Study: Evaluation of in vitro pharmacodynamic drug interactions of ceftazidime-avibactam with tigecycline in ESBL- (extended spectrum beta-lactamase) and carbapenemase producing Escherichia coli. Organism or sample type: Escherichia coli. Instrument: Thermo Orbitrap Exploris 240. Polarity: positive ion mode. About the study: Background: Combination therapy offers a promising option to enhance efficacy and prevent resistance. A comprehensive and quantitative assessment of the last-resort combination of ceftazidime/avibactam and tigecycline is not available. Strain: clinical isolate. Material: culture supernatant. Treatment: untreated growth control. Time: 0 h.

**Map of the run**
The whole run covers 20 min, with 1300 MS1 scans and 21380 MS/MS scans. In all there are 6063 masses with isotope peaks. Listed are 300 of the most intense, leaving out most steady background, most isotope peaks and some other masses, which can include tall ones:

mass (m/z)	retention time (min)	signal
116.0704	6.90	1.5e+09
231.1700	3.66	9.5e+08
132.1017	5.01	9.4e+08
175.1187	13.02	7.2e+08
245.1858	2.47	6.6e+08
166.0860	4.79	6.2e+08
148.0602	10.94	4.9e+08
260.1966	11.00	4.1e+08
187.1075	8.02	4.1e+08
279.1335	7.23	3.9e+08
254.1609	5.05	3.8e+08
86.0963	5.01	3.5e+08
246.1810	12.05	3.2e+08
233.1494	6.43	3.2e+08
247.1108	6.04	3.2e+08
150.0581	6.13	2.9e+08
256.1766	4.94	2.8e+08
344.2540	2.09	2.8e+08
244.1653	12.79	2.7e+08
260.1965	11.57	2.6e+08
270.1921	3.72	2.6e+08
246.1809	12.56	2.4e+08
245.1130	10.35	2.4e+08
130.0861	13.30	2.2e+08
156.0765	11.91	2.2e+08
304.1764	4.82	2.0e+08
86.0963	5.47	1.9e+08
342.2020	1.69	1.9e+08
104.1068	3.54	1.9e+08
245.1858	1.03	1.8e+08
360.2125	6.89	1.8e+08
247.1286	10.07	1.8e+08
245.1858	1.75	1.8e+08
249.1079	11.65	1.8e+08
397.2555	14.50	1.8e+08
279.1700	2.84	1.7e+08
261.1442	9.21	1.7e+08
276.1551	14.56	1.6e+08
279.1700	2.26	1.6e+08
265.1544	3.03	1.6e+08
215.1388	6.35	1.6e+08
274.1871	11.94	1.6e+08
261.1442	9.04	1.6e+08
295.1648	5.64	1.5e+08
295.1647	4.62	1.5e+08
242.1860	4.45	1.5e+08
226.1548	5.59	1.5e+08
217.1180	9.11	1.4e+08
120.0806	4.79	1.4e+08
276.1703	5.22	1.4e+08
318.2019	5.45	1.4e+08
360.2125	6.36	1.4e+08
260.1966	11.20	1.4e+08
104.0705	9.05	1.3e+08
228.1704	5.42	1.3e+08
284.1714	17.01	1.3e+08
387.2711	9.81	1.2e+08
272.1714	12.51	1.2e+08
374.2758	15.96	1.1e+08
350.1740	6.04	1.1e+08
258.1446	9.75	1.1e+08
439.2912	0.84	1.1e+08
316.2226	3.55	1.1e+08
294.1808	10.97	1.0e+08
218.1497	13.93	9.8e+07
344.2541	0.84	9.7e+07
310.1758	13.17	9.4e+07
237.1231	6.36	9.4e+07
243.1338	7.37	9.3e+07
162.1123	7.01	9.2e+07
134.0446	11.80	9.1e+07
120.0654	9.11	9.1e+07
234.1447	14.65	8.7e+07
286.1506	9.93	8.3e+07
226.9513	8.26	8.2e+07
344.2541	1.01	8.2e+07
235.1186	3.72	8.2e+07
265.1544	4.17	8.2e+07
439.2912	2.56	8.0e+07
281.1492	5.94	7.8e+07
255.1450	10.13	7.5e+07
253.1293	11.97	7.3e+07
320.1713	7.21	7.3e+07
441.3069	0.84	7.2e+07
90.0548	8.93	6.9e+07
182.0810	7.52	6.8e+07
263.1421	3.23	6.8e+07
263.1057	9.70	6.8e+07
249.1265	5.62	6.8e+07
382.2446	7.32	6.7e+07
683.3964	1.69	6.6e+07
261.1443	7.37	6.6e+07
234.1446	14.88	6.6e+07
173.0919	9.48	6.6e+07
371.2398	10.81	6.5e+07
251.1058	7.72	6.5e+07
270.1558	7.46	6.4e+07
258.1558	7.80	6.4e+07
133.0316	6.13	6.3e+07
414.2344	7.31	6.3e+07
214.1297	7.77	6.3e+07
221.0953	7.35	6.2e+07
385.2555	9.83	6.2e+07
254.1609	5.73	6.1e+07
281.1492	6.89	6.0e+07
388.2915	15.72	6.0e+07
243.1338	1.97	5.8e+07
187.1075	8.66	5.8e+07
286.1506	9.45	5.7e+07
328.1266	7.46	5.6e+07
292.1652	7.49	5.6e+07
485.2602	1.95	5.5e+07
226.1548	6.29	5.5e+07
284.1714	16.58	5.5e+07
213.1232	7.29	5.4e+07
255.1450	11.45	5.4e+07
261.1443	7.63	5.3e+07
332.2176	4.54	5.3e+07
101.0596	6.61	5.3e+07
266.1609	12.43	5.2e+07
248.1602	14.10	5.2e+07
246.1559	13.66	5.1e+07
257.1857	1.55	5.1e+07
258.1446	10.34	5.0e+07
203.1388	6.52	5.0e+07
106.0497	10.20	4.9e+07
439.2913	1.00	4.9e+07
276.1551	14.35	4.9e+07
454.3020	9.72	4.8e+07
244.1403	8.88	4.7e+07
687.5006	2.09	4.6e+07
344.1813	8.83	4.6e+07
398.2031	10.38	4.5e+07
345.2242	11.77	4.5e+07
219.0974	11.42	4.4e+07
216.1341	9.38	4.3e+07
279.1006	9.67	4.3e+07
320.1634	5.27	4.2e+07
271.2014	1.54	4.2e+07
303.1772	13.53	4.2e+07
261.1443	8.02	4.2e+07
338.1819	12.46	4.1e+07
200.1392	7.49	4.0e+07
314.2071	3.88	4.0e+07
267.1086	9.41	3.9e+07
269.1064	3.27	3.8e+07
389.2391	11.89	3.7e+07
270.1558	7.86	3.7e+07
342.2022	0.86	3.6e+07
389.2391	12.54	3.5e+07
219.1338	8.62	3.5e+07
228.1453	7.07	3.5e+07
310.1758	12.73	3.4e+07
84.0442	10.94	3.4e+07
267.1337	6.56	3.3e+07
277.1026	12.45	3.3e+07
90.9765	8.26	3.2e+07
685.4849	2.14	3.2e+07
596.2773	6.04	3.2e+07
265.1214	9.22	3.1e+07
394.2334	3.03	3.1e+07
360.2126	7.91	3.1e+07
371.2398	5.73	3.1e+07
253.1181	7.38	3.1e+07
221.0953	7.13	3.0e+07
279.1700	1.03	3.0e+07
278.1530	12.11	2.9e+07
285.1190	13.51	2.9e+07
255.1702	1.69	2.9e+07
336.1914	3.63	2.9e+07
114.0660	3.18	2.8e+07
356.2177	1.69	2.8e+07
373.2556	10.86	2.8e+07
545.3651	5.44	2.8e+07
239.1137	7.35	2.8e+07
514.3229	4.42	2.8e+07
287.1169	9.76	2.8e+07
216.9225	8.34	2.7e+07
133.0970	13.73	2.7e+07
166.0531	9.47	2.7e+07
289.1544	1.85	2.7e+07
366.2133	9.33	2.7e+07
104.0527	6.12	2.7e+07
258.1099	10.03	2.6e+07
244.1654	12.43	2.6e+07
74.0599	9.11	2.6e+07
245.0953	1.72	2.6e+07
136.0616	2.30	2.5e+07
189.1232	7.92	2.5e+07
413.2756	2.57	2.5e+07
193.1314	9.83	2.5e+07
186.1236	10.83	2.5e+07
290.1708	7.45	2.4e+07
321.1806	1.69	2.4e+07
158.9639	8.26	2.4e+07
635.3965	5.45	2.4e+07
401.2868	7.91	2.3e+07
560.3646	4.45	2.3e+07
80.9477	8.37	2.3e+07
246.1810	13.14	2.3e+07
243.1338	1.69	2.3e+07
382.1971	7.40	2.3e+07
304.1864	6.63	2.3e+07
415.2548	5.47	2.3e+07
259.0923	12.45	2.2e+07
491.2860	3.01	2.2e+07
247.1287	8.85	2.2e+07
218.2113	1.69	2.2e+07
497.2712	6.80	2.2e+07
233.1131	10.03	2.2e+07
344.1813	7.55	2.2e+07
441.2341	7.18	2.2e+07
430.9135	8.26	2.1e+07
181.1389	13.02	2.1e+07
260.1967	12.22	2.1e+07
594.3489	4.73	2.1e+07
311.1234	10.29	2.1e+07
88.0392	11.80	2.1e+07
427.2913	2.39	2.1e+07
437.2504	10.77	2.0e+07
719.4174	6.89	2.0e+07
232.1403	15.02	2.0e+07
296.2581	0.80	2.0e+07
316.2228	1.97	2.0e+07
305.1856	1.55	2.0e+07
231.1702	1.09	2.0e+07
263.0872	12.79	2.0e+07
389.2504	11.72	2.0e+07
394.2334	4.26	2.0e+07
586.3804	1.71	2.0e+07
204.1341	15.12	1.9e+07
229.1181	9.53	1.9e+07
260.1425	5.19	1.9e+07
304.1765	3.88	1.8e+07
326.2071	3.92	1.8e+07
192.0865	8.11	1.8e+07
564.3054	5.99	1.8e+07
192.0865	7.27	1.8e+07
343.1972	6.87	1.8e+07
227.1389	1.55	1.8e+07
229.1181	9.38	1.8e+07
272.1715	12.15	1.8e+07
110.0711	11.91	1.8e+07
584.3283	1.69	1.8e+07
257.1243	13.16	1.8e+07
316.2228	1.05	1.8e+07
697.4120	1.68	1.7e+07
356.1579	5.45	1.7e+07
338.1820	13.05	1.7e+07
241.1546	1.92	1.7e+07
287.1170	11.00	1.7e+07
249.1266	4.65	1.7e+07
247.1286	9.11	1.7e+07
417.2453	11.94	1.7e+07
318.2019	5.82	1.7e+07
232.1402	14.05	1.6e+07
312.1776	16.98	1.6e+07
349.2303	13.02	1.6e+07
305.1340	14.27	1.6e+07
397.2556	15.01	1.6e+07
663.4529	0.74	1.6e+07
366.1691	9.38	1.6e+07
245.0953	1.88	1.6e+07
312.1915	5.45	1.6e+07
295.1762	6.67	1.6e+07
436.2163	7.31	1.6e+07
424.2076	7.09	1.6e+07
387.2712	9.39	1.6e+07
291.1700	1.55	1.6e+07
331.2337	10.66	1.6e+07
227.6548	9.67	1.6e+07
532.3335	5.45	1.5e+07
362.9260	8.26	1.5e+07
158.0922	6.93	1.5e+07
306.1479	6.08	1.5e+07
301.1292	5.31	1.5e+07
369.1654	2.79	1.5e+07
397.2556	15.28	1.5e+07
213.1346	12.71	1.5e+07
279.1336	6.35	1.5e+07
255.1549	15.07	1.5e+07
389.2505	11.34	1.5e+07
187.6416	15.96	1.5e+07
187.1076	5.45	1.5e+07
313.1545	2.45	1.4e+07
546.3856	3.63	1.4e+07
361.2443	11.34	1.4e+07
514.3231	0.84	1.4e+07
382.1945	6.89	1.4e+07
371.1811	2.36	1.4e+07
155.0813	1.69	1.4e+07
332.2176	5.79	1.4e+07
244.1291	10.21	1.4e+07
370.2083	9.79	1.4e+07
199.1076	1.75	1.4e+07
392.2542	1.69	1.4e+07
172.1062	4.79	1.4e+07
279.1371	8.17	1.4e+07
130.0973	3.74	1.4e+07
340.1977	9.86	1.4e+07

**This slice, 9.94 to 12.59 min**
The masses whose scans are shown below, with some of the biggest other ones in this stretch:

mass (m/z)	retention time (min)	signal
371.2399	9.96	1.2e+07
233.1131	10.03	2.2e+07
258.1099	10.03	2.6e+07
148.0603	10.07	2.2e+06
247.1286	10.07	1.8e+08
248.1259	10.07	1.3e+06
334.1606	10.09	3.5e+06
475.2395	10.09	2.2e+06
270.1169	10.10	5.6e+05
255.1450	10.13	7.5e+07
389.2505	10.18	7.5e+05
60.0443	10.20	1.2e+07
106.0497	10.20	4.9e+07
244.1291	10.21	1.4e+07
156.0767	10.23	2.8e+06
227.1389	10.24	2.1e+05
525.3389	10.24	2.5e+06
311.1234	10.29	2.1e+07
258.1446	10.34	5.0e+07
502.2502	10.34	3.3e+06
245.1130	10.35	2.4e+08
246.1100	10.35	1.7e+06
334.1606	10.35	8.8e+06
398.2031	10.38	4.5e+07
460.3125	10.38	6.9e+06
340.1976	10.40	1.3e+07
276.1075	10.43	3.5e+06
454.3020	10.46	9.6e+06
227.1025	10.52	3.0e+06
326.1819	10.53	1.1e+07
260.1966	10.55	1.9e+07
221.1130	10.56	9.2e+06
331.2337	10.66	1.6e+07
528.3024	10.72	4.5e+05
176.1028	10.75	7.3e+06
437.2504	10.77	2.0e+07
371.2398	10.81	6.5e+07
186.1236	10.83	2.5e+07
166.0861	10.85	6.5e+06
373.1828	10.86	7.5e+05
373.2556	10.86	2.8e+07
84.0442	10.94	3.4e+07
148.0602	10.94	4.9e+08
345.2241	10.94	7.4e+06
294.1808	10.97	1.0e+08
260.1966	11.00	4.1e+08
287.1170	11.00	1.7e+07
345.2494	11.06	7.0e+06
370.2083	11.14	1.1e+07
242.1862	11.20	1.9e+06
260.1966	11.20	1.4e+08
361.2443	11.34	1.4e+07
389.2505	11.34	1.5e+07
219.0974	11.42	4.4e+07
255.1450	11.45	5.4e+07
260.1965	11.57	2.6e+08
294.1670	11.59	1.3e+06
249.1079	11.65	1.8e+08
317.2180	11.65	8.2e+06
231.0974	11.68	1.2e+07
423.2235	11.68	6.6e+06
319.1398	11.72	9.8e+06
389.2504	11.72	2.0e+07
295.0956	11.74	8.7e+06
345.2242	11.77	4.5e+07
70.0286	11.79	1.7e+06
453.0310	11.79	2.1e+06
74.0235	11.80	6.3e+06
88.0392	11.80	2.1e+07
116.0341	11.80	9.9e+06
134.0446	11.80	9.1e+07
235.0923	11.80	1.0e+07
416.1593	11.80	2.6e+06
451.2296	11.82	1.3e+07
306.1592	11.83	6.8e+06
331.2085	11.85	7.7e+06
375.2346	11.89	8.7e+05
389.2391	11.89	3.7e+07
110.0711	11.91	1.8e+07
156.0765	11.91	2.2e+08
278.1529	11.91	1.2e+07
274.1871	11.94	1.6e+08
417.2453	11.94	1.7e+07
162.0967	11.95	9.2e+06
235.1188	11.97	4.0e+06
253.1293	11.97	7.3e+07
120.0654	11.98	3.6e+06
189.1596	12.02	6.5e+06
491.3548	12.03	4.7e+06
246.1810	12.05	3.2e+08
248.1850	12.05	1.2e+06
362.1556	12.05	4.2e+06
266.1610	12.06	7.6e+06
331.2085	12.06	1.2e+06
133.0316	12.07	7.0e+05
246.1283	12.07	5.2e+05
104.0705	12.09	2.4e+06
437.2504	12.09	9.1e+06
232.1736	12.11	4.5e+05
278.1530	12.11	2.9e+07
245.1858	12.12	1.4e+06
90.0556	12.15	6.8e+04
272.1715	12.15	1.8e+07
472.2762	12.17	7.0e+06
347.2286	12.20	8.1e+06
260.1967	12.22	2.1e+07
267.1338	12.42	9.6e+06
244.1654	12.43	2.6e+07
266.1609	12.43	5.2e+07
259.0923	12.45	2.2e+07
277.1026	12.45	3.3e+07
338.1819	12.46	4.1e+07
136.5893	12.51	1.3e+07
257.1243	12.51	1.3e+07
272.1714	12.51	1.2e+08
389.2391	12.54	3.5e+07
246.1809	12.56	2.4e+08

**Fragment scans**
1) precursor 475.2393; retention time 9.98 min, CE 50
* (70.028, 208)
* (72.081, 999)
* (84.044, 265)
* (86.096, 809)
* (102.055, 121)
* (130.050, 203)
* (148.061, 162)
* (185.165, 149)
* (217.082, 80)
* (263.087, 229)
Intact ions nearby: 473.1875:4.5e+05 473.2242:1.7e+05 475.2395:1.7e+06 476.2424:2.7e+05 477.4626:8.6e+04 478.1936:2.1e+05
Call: Likely formula C20H34N4O9 ([M+H]+, ion C20H35N4O9+). Likely class: Polypeptides.
Assigned peaks: 70.028 C3H4NO+ | 72.081 C4H10N+ | 84.044 C4H6NO+ | 86.096 C5H12N+ | 102.055 C4H8NO2+ | 130.050 C5H8NO3+ | 148.061 C5H10NO4+ | 185.165 C10H21N2O+ | 217.082 C8H13N2O5+ | 263.087 C9H15N2O7+

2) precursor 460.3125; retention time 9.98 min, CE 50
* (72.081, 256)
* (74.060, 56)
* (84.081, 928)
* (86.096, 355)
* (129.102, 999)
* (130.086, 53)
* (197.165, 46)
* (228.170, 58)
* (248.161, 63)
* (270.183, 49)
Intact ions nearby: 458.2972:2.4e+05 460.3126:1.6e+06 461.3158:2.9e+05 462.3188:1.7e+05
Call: Likely formula C21H41N5O6 ([M+H]+, ion C21H42N5O6+).
Assigned peaks: 72.081 C4H10N+ | 74.060 C3H8NO+ | 84.081 C5H10N+ | 86.096 C5H12N+ | 129.102 C6H13N2O+ | 130.086 C6H12NO2+ | 197.165 C11H21N2O+ | 228.170 C11H22N3O2+

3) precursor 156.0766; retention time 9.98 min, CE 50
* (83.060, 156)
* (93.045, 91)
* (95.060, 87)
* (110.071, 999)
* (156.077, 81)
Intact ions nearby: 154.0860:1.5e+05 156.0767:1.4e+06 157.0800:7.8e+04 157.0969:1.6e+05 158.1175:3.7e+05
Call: histidine, C6H9N3O2, [M+H]+, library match (level 2). SMILES C(c1cnc[nH]1)C(N)C(=O)O.
Assigned peaks: 83.060 C4H7N2+ (piece *Cc1cnc[nH]1) | 93.045 C5H5N2+ (loss of CH5NO2) | 95.060 C5H7N2+ (loss of CH3NO2) | 110.071 C5H8N3+ histidine immonium | 156.077 C6H10N3O2+ precursor

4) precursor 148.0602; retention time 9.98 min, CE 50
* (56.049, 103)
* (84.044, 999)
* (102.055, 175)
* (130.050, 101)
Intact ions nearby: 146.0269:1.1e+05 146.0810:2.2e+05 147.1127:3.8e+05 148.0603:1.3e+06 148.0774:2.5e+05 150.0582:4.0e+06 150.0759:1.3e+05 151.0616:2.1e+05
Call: Putatively glutamic acid (C5H9NO4, [M+H]+): NC(CCC(=O)O)C(=O)O.
Assigned peaks: 56.049 C3H6N+ (loss of C2H4O4) | 84.044 C4H6NO+ (loss of CH2O2 + H2O) | 102.055 C4H8NO2+ (loss of CH2O2) | 130.050 C5H8NO3+ (loss of H2O)

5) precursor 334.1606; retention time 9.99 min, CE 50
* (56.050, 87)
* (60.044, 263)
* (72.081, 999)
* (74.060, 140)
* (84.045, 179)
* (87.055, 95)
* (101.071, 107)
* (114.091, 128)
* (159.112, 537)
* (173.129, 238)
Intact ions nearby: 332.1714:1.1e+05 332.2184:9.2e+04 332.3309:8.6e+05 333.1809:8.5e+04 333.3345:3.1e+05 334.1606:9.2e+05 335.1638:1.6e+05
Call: Likely formula C13H23N3O7 ([M+H]+, ion C13H24N3O7+).
Assigned peaks: 56.050 C3H6N+ | 60.044 C2H6NO+ | 72.081 C4H10N+ | 74.060 C3H8NO+ | 84.045 C4H6NO+ | 87.055 C3H7N2O+ | 101.071 C4H9N2O+ | 114.091 C6H12NO+ | 159.112 C7H15N2O2+ | 173.129 C8H17N2O2+

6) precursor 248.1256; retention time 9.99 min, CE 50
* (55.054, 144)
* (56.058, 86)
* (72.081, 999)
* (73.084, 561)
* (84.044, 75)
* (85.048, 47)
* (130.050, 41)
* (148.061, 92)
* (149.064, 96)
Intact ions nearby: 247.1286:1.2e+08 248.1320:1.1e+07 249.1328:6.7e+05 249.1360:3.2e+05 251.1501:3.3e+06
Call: The ion is C12H19NNaO3+. This ion alone may not settle the call.
Assigned peaks: 55.054 C4H7+ | 72.081 C4H10N+ | 84.044 C4H6NO+ | 130.050 C5H8NO3+

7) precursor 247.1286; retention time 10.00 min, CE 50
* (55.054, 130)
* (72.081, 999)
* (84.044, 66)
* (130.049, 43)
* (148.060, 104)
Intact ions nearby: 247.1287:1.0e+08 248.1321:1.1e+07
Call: C10H18N2O5, seen as [M+H]+. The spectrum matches Val-Glu, CC(C)C(N)C(=O)NC(CCC(=O)O)C(=O)O (MSI level 2).
Assigned peaks: 55.054 C4H7+ | 72.081 C4H10N+ valine immonium | 84.044 C4H6NO+ | 130.049 C5H8NO3+ | 148.060 C5H10NO4+ (piece *NC(CCC(=O)O)C(=O)O)

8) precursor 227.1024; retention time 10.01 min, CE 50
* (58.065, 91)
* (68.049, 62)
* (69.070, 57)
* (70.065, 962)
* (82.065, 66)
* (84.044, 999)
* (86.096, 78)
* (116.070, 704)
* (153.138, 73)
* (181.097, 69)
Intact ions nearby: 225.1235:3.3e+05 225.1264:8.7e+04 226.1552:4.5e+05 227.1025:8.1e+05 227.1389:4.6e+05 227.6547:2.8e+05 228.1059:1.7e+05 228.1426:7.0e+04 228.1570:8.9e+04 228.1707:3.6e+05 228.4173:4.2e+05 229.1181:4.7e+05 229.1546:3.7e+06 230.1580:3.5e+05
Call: [M+H]+ of C10H14N2O4. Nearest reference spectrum PyroGlu-Pro, O=C1CCC(C(=O)N2CCCC2C(=O)O)N1; the fit is partial, so an isomer is as likely.
Assigned peaks: 70.065 C4H8N+ | 84.044 C4H6NO+ | 116.070 C5H10NO2+ | 181.097 C9H13N2O2+ (loss of CH2O2)

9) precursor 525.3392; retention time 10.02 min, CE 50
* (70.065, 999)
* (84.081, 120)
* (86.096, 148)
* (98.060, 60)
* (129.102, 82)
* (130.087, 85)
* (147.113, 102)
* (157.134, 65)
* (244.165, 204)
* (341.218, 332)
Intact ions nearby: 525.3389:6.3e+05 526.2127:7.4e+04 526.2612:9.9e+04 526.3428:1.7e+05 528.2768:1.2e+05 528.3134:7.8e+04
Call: Likely formula C25H44N6O6 ([M+H]+, ion C25H45N6O6+).
Assigned peaks: 70.065 C4H8N+ | 84.081 C5H10N+ | 86.096 C5H12N+ | 98.060 C5H8NO+ | 129.102 C6H13N2O+ | 130.087 C6H12NO2+ | 147.113 C6H15N2O2+ | 157.134 C8H17N2O+ | 244.165 C11H22N3O3+ | 341.218 C16H29N4O4+
Structure candidates for C25H44N6O6 [M+H]+, most likely first: CCC(C)C(NC(=O)C(C)N)C(=O)N1CCCC1C(=O)N1CCCC1C(=O)NC(CCCCN)C(=O)O (in silico) (0.15) | CC(C)CC(NC(=O)C(C)N)C(=O)N1CCCC1C(=O)N1CCCC1C(=O)NC(CCCCN)C(=O)O (in silico) (0.09) | none of these (0.76)

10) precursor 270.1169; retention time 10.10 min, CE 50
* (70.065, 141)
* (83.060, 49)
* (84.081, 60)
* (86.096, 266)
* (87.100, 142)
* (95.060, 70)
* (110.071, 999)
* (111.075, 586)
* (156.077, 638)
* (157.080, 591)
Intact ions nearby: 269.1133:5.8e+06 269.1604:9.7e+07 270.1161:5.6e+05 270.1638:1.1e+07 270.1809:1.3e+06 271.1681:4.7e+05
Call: Small ions: 156.077 C6H10N3O2+, 110.071 C5H8N3+, 86.096 C5H12N+, 84.081 C5H10N+, 70.065 C4H8N+. The spectrum may be mixed.

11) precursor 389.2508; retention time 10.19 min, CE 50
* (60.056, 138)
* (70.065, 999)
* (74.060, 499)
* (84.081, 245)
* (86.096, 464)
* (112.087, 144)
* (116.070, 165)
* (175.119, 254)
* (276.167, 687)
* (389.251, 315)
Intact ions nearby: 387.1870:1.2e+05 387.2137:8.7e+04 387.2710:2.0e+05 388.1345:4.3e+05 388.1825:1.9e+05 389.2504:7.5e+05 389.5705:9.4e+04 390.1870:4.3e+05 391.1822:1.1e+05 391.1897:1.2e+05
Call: Likely formula C16H32N6O5 ([M+H]+, ion C16H33N6O5+).
Assigned peaks: 70.065 C4H8N+ | 74.060 C3H8NO+ | 84.081 C5H10N+ | 86.096 C5H12N+ | 112.087 C5H10N3+ | 116.070 C5H10NO2+ | 175.119 C6H15N4O2+ | 276.167 C10H22N5O4+ | 389.251 C16H33N6O5+ precursor

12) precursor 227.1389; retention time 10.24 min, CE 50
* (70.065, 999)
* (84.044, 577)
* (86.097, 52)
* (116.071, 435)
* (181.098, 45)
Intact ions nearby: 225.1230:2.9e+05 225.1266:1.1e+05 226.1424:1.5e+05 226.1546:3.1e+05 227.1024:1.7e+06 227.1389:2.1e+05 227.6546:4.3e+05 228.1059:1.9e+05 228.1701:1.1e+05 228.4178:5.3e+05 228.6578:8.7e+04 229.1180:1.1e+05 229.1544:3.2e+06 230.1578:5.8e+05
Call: Likely formula C11H18N2O3 ([M+H]+, ion C11H19N2O3+). The spectrum may be mixed.
Assigned peaks: 70.065 C4H8N+ | 84.044 C4H6NO+ | 86.097 C5H12N+ | 116.071 C5H10NO2+ | 181.098 C9H13N2O2+ (loss of C2H6O)

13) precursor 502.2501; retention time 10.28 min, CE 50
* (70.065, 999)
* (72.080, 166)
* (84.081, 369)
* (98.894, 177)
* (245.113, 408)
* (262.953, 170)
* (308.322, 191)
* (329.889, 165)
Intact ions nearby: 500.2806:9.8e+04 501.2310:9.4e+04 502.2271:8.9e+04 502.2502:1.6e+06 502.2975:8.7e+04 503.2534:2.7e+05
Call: Likely formula C21H35N5O9 ([M+H]+, ion C21H36N5O9+). Likely class: Polypeptides.
Assigned peaks: 70.065 C4H8N+ | 72.080 C4H10N+ | 84.081 C5H10N+ | 245.113 C10H17N2O5+

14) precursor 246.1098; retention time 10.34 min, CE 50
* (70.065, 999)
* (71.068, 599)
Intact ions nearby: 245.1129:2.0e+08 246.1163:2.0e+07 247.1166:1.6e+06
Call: The ion is C12H17NNaO3+. This ion alone may not settle the call.
Assigned peaks: 70.065 C4H8N+

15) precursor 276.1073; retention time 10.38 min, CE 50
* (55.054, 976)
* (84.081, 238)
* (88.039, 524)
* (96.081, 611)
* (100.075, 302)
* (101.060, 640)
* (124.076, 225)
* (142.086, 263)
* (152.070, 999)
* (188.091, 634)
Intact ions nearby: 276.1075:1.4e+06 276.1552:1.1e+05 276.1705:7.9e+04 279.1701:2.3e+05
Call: The ion is C11H18NO7+.
Assigned peaks: 55.054 C4H7+ | 84.081 C5H10N+ | 88.039 C3H6NO2+ | 96.081 C6H10N+ | 100.075 C5H10NO+ | 101.060 C5H9O2+ | 124.076 C7H10NO+ | 142.086 C7H12NO2+ | 152.070 C8H10NO2+ | 188.091 C8H14NO4+ (loss of C3H4O3)

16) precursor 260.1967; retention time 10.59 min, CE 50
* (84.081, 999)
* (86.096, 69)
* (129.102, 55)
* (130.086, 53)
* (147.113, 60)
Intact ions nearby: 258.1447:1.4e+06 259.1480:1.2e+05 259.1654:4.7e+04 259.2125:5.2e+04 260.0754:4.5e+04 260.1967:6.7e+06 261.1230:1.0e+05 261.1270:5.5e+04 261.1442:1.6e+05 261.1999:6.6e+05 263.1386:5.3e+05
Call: H-Lys-Leu-OH, C12H25N3O3, [M+H]+, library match (level 2). SMILES CC(C)CC(NC(=O)C(N)CCCCN)C(=O)O Stereochemistry is not determined.
Assigned peaks: 84.081 C5H10N+ | 86.096 C5H12N+ | 129.102 C6H13N2O+ | 130.086 C6H12NO2+ | 147.113 C6H15N2O2+

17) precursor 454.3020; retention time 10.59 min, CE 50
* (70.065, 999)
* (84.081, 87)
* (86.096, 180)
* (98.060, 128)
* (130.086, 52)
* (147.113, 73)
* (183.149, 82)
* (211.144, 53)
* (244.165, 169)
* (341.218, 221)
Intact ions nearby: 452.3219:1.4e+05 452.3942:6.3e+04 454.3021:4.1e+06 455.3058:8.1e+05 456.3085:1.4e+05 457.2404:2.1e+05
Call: Likely formula C22H39N5O5 ([M+H]+, ion C22H40N5O5+). Likely class: Polypeptides.
Assigned peaks: 70.065 C4H8N+ | 84.081 C5H10N+ | 86.096 C5H12N+ | 98.060 C5H8NO+ | 130.086 C6H12NO2+ | 147.113 C6H15N2O2+ | 183.149 C10H19N2O+ | 211.144 C11H19N2O2+ | 244.165 C11H22N3O3+ | 341.218 C16H29N4O4+
Structure candidates for C22H39N5O5 [M+H]+, most likely first: CCC(C)C(N)C(=O)N1CCCC1C(=O)N1CCCC1C(=O)NC(CCCCN)C(=O)O (in silico) (0.20) | none of these (0.80)

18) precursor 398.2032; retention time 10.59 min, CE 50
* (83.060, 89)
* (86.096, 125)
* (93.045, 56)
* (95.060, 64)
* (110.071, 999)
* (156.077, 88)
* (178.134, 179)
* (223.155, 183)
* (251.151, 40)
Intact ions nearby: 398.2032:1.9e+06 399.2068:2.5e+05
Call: The ion is C17H28N5O6+. Likely class: Polypeptides.
Assigned peaks: 83.060 C4H7N2+ | 86.096 C5H12N+ | 93.045 C5H5N2+ | 95.060 C5H7N2+ | 110.071 C5H8N3+ | 156.077 C6H10N3O2+ | 178.134 C10H16N3+ | 223.155 C11H19N4O+ | 251.151 C12H19N4O2+

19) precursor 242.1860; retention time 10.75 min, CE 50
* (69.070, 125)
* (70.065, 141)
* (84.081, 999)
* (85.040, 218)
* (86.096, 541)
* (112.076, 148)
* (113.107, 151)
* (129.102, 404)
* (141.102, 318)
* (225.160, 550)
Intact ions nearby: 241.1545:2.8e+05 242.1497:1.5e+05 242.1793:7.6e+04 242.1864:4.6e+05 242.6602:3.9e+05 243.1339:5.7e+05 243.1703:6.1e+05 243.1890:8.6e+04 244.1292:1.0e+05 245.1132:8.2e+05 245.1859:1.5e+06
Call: Likely formula C12H23N3O2 ([M+H]+, ion C12H24N3O2+). The spectrum may be mixed.
Assigned peaks: 69.070 C5H9+ | 70.065 C4H8N+ | 84.081 C5H10N+ | 85.040 C3H5N2O+ | 86.096 C5H12N+ | 112.076 C6H10NO+ | 113.107 C6H13N2+ | 129.102 C6H13N2O+ | 141.102 C7H13N2O+ | 225.160 C12H21N2O2+ (loss of NH3)
Structure candidates for C12H23N3O2 [M+H]+, most likely first: 3-(4-aminobutyl)-6-(2-methylpropyl)piperazine-2,5-dione, CC(C)CC1NC(=O)C(CCCCN)NC1=O (0.24) | 3-(4-aminobutyl)-6-[(2S)-butan-2-yl]piperazine-2,5-dione, CCC(C)C1NC(=O)C(CCCCN)NC1=O (in silico) (0.04) | none of these (0.72)

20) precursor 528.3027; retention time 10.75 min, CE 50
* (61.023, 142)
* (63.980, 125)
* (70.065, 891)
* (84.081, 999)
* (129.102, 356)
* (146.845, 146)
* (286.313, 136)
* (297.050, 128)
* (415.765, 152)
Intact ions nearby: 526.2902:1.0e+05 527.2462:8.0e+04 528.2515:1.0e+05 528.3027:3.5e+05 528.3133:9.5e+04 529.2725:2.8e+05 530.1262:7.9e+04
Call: Small ions: 129.102 C6H13N2O+, 84.081 C5H10N+, 70.065 C4H8N+.

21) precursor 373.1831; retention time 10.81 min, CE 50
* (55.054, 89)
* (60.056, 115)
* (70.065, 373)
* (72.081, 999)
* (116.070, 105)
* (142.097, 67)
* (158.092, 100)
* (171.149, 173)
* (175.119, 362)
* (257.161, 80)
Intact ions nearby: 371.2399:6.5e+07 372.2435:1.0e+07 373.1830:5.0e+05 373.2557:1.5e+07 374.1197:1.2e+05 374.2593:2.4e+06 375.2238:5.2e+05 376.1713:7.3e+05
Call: Ranked ion formulas (unconfirmed): C14H25N6O6+, score 0.10. Small ions: 171.149 C9H19N2O+, 158.092 C6H12N3O2+, 142.097 C6H12N3O+, 116.070 C5H10NO2+, 72.081 C4H10N+, 70.065 C4H8N+, 55.054 C4H7+. The spectrum may be mixed.

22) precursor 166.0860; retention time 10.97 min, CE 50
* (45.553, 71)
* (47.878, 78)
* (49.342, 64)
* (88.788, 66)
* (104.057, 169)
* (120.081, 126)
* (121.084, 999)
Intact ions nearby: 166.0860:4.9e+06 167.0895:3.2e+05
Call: The ion is C9H12NO2+. Possibly formed in the source. Much of the strong signal is not assigned to this ion.

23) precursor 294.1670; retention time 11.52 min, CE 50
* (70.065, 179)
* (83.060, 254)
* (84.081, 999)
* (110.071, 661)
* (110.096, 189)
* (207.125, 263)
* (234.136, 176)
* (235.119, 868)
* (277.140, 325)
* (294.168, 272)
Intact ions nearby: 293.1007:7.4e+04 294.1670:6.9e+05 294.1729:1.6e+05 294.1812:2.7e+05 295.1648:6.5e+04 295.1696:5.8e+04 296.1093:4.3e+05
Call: Best ion formula, uncertain: C12H20N7O2+.
Assigned peaks: 70.065 C4H8N+ | 83.060 C4H7N2+ | 84.081 C5H10N+ | 110.071 C5H8N3+ | 110.096 C7H12N+ | 207.125 C10H15N4O+ (loss of C2H5N3O) | 235.119 C11H15N4O2+ (loss of CH5N3) | 277.140 C12H17N6O2+ (loss of NH3) | 294.168 C12H20N7O2+ precursor

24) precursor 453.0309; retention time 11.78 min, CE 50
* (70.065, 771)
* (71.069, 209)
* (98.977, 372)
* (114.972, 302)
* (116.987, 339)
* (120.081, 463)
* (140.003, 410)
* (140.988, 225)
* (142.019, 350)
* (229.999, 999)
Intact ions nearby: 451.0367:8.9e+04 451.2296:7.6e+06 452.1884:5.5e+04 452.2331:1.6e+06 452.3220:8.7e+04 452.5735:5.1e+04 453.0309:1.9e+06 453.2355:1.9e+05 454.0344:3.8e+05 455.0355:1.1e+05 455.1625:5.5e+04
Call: Small ions: 120.081 C8H10N+, 70.065 C4H8N+.

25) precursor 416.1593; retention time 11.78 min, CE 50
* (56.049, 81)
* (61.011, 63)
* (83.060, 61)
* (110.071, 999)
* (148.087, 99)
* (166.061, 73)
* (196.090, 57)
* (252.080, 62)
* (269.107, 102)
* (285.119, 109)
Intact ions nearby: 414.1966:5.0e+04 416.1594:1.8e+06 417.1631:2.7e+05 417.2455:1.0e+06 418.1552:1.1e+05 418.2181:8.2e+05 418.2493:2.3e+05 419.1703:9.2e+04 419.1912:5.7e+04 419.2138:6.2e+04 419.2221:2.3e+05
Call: [M+H]+ of C16H25N5O6S; a weak lead is CSCCC(N)C(=O)NC(Cc1cnc[nH]1)C(=O)NC(CCC(=O)O)C(=O)O or something close to it.
Assigned peaks: 56.049 C3H6N+ | 61.011 C2H5S+ | 83.060 C4H7N2+ | 110.071 C5H8N3+ | 148.087 C8H10N3+ | 166.061 C7H8N3O2+ | 196.090 C9H14N3S+ | 252.080 C11H14N3O2S+ | 269.107 C11H17N4O2S+ | 285.119 C11H17N4O5+

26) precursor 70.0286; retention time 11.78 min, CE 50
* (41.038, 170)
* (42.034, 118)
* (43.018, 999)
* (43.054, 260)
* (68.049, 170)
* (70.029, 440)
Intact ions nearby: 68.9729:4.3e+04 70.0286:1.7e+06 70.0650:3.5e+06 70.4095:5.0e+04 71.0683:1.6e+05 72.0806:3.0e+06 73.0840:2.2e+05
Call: Likely formula C3H3NO ([M+H]+, ion C3H4NO+). The spectrum may be mixed.
Assigned peaks: 42.034 C2H4N+ (loss of CO) | 43.018 C2H3O+ (loss of HCN) | 70.029 C3H4NO+ precursor
Structure candidates for C3H3NO [M+H]+, most likely first: Oxazole, c1cocn1 (0.25) | Isoxazole, c1cnoc1 (0.05) | none of these (0.70)

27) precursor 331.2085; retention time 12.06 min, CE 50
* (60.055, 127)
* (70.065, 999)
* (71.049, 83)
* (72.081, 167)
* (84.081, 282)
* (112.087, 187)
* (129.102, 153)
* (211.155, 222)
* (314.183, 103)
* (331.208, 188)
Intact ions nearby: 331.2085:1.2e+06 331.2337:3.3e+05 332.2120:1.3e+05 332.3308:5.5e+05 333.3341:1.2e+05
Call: [M+H]+ of C13H26N6O4; a weak lead is Arg-Val-Gly, CC(C)C(NC(=O)C(N)CCCN=C(N)N)C(=O)NCC(=O)O or something close to it. Likely class: Carboxylic acids and derivatives.
Assigned peaks: 70.065 C4H8N+ | 71.049 C4H7O+ | 72.081 C4H10N+ | 84.081 C5H10N+ | 112.087 C5H10N3+ | 129.102 C6H13N2O+ | 211.155 C10H19N4O+ | 314.183 C13H24N5O4+ (loss of NH3) | 331.208 C13H27N6O4+ precursor
Structure candidates for C13H26N6O4 [M+H]+, most likely first: Arg-Val-Gly, CC(C)C(NC(=O)C(N)CCCN=C(N)N)C(=O)NCC(=O)O (0.40) | none of these (0.60)

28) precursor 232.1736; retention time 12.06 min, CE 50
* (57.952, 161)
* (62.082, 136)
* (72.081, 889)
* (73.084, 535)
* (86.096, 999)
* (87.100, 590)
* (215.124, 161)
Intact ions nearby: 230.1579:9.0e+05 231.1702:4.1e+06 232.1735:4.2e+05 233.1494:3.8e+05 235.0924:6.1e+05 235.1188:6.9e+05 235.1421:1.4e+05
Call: [M+H]+ of C11H22N2O3; a weak lead is ValylIsoleucine, CCC(C)C(NC(=O)C(N)C(C)C)C(=O)O or something close to it. What was isolated is the M+1 isotope of that ion.

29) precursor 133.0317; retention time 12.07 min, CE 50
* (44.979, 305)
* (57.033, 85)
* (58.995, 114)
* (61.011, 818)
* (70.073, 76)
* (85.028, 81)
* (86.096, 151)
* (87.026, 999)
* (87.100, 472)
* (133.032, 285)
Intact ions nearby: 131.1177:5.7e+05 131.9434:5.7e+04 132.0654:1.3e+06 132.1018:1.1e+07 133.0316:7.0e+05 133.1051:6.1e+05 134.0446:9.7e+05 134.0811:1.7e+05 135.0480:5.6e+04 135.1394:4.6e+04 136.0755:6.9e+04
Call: Losses from the precursor: CH2O2 to 87.026. Small ions: 85.028 C4H5O2+, 57.033 C3H5O+. The spectrum may be mixed.

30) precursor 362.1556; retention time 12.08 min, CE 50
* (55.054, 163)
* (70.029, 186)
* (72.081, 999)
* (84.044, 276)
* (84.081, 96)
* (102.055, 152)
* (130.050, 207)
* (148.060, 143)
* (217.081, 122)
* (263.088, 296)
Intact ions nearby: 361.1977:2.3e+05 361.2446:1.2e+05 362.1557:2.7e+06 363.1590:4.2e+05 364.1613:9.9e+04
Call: [M+H]+ of C14H23N3O8; a weak lead is Val-Asp-Glu, CC(C)C(N)C(=O)NC(CC(=O)O)C(=O)NC(CCC(=O)O)C(=O)O or something close to it.
Assigned peaks: 55.054 C4H7+ | 70.029 C3H4NO+ | 72.081 C4H10N+ | 84.044 C4H6NO+ | 84.081 C5H10N+ | 102.055 C4H8NO2+ | 130.050 C5H8NO3+ | 148.060 C5H10NO4+ | 217.081 C8H13N2O5+ | 263.088 C9H15N2O7+ (loss of C5H9NO)
Structure candidates for C14H23N3O8 [M+H]+, most likely first: Val-Asp-Glu, CC(C)C(N)C(=O)NC(CC(=O)O)C(=O)NC(CCC(=O)O)C(=O)O (0.26) | CC(C)C(N)C(=O)NC(CC(=O)NC(CCC(=O)O)C(=O)O)C(=O)O (in silico) (0.04) | none of these (0.70)

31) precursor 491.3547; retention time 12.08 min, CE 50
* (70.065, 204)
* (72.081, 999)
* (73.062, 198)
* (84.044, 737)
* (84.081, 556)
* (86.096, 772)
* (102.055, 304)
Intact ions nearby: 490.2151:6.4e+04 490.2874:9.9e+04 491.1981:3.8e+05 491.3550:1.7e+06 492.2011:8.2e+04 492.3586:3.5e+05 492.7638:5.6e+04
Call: Small ions: 86.096 C5H12N+, 84.081 C5H10N+, 84.044 C4H6NO+, 72.081 C4H10N+, 70.065 C4H8N+.

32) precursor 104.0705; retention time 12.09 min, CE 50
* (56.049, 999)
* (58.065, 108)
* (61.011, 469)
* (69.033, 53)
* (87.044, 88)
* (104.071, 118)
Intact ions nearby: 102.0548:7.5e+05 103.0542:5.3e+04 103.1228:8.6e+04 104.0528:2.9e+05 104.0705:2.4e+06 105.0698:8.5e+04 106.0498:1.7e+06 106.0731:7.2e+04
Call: Likely formula C4H9NO2 ([M+H]+, ion C4H10NO2+).
Assigned peaks: 56.049 C3H6N+ (loss of CH4O2) | 58.065 C3H8N+ (loss of CH2O2) | 69.033 C4H5O+ (loss of H2O + NH3) | 87.044 C4H7O2+ (loss of NH3) | 104.071 C4H10NO2+ precursor
Structure candidates for C4H9NO2 [M+H]+, most likely first: (3-aminooxetan-3-yl)methanol, NC1(CO)COC1 (0.11) | none of these (0.89)

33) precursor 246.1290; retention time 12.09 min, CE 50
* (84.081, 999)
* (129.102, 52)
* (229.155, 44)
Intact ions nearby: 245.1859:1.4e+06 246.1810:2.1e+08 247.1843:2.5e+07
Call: Small ions: 129.102 C6H13N2O+, 84.081 C5H10N+. The spectrum may be mixed.

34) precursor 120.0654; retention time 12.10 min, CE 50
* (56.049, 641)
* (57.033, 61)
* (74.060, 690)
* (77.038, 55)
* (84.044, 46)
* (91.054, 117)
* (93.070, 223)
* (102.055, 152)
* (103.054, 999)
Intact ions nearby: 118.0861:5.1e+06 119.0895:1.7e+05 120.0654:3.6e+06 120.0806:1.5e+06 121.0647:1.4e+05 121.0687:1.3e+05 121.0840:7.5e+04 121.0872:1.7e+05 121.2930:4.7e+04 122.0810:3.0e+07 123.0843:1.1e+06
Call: The ion is C4H10NO3+. Likely class: Carboxylic acids and derivatives.
Assigned peaks: 56.049 C3H6N+ (loss of CH2O2 + H2O) | 57.033 C3H5O+ (loss of CH5NO2) | 74.060 C3H8NO+ (loss of CH2O2) | 84.044 C4H6NO+ (loss of 2 H2O) | 102.055 C4H8NO2+ (loss of H2O)

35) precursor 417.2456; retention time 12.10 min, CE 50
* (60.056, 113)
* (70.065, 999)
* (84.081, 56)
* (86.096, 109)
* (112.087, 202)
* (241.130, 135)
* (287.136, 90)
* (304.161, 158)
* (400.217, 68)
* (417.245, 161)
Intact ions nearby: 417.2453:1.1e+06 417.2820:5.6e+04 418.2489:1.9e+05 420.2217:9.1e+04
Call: [M+H]+ of C17H32N6O6; a weak lead is Arg-Glu-Ile, CCC(C)C(NC(=O)C(CCC(=O)O)NC(=O)C(N)CCCN=C(N)N)C(=O)O or something close to it.
Assigned peaks: 70.065 C4H8N+ | 84.081 C5H10N+ | 86.096 C5H12N+ | 112.087 C5H10N3+ | 241.130 C10H17N4O3+ | 304.161 C11H22N5O5+ | 417.245 C17H33N6O6+ precursor
Structure candidates for C17H32N6O6 [M+H]+, most likely first: Arg-Glu-Ile, CCC(C)C(NC(=O)C(CCC(=O)O)NC(=O)C(N)CCCN=C(N)N)C(=O)O (0.18) | Arg-Glu-Leu, CC(C)CC(NC(=O)C(CCC(=O)O)NC(=O)C(N)CCCN=C(N)N)C(=O)O (0.11) | none of these (0.71)

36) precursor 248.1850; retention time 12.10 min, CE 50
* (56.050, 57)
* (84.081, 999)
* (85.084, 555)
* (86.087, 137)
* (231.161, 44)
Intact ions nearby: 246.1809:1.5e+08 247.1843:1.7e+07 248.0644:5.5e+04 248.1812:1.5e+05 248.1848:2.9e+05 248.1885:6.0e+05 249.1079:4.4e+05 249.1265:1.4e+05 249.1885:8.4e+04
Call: Small ions: 84.081 C5H10N+, 56.050 C3H6N+. The spectrum may be mixed.

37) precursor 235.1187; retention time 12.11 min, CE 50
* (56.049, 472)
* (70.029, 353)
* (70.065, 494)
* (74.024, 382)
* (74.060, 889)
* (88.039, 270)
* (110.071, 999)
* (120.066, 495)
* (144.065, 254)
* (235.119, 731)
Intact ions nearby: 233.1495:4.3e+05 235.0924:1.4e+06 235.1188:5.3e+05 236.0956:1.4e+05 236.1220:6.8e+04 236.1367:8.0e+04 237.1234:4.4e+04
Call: Tentatively Cyclo(his-pro), O=C1C(Cc2cnc[nH]2)N=C(O)C2CCCN12 (C11H14N4O2, [M+H]+). The spectrum may be mixed.
Assigned peaks: 56.049 C3H6N+ | 70.029 C3H4NO+ | 70.065 C4H8N+ | 74.024 C2H4NO2+ | 74.060 C3H8NO+ | 88.039 C3H6NO2+ | 110.071 C5H8N3+ | 235.119 C11H15N4O2+ precursor
Structure candidates for C11H14N4O2 [M+H]+, most likely first: Cyclo(his-pro), O=C1C(Cc2cnc[nH]2)N=C(O)C2CCCN12 (0.70) | CC1CC2NC(=O)C(Cc3cnc[nH]3)N2C1=O (in silico) (0.04) | none of these (0.26)

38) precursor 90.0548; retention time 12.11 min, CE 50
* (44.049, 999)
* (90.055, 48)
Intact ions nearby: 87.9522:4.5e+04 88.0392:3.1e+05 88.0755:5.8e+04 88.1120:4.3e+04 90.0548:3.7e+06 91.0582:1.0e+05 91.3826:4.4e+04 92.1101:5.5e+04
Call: Tentatively Alanine, CC(N)C(=O)O (C3H7NO2, [M+H]+).
Assigned peaks: 44.049 C2H6N+ (loss of CH2O2) | 90.055 C3H8NO2+ precursor
Structure candidates for C3H7NO2 [M+H]+, most likely first: Alanine, CC(N)C(=O)O (0.51) | Sarcosine, CNCC(=O)O (0.13) | none of these (0.36)

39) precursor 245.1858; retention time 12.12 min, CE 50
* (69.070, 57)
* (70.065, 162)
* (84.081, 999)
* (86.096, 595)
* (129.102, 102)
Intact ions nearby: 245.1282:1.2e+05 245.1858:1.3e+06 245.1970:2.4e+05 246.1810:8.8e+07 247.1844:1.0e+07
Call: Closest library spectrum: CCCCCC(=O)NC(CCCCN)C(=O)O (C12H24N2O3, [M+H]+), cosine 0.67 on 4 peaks; too weak to name it. Small ions: 129.102 C6H13N2O+, 86.096 C5H12N+, 84.081 C5H10N+, 70.065 C4H8N+, 69.070 C5H9+.

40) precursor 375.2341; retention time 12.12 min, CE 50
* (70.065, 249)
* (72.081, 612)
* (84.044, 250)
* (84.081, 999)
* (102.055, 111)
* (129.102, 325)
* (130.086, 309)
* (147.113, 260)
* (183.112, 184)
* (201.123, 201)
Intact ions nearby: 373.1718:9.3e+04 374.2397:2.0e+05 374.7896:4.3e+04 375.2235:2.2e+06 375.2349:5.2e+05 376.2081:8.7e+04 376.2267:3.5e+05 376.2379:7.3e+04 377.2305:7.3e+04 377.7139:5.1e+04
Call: Likely formula C15H30N6O5 ([M+H]+, ion C15H31N6O5+). A better scan would help confirm this. The spectrum may be mixed.
Assigned peaks: 70.065 C4H8N+ | 72.081 C4H10N+ | 84.044 C4H6NO+ | 84.081 C5H10N+ | 102.055 C4H8NO2+ | 129.102 C6H13N2O+ | 130.086 C6H12NO2+ | 147.113 C6H15N2O2+ | 183.112 C9H15N2O2+ | 201.123 C9H17N2O3+

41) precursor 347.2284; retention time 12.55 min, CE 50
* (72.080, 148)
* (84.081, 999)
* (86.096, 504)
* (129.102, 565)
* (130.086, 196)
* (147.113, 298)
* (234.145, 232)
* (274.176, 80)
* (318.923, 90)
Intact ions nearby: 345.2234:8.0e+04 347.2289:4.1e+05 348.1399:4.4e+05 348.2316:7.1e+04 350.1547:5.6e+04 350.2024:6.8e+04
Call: [M+H]+ of C15H30N4O5; a weak lead is isoleucylseryllysine, CCC(C)C(N)C(=O)NC(CO)C(=O)NC(CCCCN)C(=O)O or something close to it.
Assigned peaks: 72.080 C4H10N+ | 84.081 C5H10N+ | 86.096 C5H12N+ | 129.102 C6H13N2O+ | 130.086 C6H12NO2+ | 147.113 C6H15N2O2+ | 234.145 C9H20N3O4+ | 274.176 C12H24N3O4+ (loss of C3H7NO)
Structure candidates for C15H30N4O5 [M+H]+, most likely first: isoleucylseryllysine, CCC(C)C(N)C(=O)NC(CO)C(=O)NC(CCCCN)C(=O)O (0.23) | Leu-Ser-Lys, CC(C)CC(N)C(=O)NC(CO)C(=O)NC(CCCCN)C(=O)O (0.03) | none of these (0.74)

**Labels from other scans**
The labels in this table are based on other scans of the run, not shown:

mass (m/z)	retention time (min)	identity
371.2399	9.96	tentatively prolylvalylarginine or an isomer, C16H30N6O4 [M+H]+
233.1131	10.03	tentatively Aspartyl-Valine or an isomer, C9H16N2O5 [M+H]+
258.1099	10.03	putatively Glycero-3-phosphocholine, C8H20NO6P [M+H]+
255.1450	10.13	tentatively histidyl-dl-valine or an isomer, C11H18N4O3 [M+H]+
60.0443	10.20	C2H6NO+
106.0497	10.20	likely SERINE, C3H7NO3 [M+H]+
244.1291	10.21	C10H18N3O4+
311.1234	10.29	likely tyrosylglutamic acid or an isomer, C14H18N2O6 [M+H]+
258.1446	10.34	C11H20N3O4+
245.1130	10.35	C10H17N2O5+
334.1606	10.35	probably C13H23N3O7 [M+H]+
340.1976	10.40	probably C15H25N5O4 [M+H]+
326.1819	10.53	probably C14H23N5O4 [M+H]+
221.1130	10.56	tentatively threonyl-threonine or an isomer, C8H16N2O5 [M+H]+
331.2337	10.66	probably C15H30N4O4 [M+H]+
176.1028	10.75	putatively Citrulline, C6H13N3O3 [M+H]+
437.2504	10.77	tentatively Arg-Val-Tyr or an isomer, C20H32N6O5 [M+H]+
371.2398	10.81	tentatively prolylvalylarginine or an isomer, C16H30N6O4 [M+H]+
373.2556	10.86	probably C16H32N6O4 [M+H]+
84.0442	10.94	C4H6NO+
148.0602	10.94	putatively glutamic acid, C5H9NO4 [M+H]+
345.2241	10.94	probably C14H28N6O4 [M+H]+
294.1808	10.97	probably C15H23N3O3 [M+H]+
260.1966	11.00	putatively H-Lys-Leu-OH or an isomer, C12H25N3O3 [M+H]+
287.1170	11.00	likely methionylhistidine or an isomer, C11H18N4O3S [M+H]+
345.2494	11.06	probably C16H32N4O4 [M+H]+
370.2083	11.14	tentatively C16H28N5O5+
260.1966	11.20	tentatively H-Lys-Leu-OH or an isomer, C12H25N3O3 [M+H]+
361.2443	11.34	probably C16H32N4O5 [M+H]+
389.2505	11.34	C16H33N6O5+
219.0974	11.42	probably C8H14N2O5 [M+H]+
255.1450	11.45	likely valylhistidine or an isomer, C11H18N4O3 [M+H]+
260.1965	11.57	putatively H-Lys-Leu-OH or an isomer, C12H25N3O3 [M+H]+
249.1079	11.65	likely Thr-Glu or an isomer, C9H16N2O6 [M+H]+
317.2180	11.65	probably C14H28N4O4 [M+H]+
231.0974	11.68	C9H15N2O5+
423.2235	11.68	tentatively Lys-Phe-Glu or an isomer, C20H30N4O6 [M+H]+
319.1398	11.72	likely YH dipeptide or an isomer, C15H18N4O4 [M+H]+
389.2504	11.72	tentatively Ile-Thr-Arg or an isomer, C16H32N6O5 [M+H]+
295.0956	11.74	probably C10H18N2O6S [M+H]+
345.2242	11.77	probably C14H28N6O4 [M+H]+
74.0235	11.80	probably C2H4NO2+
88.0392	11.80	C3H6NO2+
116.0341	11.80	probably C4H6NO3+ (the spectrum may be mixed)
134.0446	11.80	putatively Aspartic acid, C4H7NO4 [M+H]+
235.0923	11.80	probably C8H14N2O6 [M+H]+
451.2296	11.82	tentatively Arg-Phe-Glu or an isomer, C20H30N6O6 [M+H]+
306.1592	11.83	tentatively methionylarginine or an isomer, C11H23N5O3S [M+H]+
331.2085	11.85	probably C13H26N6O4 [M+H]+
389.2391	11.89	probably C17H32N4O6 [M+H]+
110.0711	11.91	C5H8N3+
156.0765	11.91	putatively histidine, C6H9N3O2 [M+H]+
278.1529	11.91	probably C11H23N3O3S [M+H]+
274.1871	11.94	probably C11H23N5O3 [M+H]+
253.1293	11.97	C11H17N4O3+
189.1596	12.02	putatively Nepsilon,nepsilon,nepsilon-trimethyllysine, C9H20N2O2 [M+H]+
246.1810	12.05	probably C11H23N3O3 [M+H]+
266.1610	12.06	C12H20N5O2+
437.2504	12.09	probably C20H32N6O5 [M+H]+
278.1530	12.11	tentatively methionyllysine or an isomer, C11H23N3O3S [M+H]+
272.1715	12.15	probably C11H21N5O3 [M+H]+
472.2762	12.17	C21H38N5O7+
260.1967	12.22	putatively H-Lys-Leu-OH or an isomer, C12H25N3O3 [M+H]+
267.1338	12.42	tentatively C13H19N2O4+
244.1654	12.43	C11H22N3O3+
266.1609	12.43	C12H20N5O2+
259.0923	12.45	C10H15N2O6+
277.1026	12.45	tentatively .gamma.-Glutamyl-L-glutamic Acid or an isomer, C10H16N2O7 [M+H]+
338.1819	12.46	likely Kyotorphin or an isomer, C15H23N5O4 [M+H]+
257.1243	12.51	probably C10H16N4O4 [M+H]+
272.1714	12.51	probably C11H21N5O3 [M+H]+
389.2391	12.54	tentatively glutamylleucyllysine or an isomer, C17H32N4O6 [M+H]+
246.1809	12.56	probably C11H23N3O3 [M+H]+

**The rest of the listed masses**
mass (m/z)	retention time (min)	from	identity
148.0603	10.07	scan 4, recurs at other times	putatively glutamic acid, C5H9NO4 [M+H]+ (perhaps background, or a peak's tail)
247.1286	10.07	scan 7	putatively Val-Glu, C10H18N2O5 [M+H]+
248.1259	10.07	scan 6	probably C12H19NNaO3+
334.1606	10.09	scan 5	probably C13H23N3O7 [M+H]+
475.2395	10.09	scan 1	probably C20H34N4O9 [M+H]+
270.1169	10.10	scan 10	unlabelled
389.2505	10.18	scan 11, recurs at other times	probably C16H32N6O5 [M+H]+ (perhaps background, or a peak's tail)
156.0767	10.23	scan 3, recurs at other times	putatively histidine, C6H9N3O2 [M+H]+ (perhaps background, or a peak's tail)
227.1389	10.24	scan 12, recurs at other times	probably C11H18N2O3 [M+H]+ (the spectrum may be mixed) (perhaps background, or a peak's tail)
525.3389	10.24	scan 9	probably C25H44N6O6 [M+H]+
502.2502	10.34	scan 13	probably C21H35N5O9 [M+H]+
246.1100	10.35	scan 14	probably C12H17NNaO3+
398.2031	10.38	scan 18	C17H28N5O6+
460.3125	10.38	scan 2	probably C21H41N5O6 [M+H]+
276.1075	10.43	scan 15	C11H18NO7+
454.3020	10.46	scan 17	probably C22H39N5O5 [M+H]+
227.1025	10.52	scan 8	tentatively PyroGlu-Pro or an isomer, C10H14N2O4 [M+H]+
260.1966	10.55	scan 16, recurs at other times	putatively H-Lys-Leu-OH or an isomer, C12H25N3O3 [M+H]+ (perhaps background, or a peak's tail)
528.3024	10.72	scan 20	unlabelled
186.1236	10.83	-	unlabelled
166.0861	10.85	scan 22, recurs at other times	probably C9H12NO2+ (the spectrum may be mixed) (perhaps background, or a peak's tail)
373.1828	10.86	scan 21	unlabelled
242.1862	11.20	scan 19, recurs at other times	probably C12H23N3O2 [M+H]+ (the spectrum may be mixed) (perhaps background, or a peak's tail)
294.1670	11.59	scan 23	tentatively C12H20N7O2+
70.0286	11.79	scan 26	probably C3H3NO [M+H]+ (the spectrum may be mixed)
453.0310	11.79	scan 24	unlabelled
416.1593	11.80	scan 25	tentatively CSCCC(N)C(=O)NC(Cc1cnc[nH]1)C(=O)NC(CCC(=O)O)C(=O)O or an isomer, C16H25N5O6S [M+H]+
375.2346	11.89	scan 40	probably C15H30N6O5 [M+H]+ (the spectrum may be mixed)
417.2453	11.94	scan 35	tentatively Arg-Glu-Ile or an isomer, C17H32N6O6 [M+H]+
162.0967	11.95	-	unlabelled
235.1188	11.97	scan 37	tentatively Cyclo(his-pro), C11H14N4O2 [M+H]+ (the spectrum may be mixed)
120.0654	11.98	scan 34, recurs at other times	C4H10NO3+ (perhaps background, or a peak's tail)
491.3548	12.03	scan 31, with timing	probably [2M+H]+ of the molecule that gives 246.1810 (C11H23N3O3)
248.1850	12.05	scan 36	unlabelled
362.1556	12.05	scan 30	tentatively Val-Asp-Glu or an isomer, C14H23N3O8 [M+H]+
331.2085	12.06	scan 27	tentatively Arg-Val-Gly or an isomer, C13H26N6O4 [M+H]+
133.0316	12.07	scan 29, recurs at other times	unlabelled (perhaps background, or a peak's tail)
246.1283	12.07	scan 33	unlabelled
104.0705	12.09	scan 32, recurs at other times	probably C4H9NO2 [M+H]+ (perhaps background, or a peak's tail)
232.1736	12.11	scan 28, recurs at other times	perhaps an isotope peak of C11H23N2O3+ (perhaps background, or a peak's tail)
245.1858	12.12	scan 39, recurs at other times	unlabelled (perhaps background, or a peak's tail)
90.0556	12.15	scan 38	tentatively Alanine, C3H7NO2 [M+H]+
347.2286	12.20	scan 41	tentatively isoleucylseryllysine or an isomer, C15H30N4O5 [M+H]+
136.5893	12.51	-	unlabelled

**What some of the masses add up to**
- At 12.05 min, 2 masses probably come from one molecule, C11H23N3O3: 246.1810 [M+H]+ and 491.3548 [2M+H]+.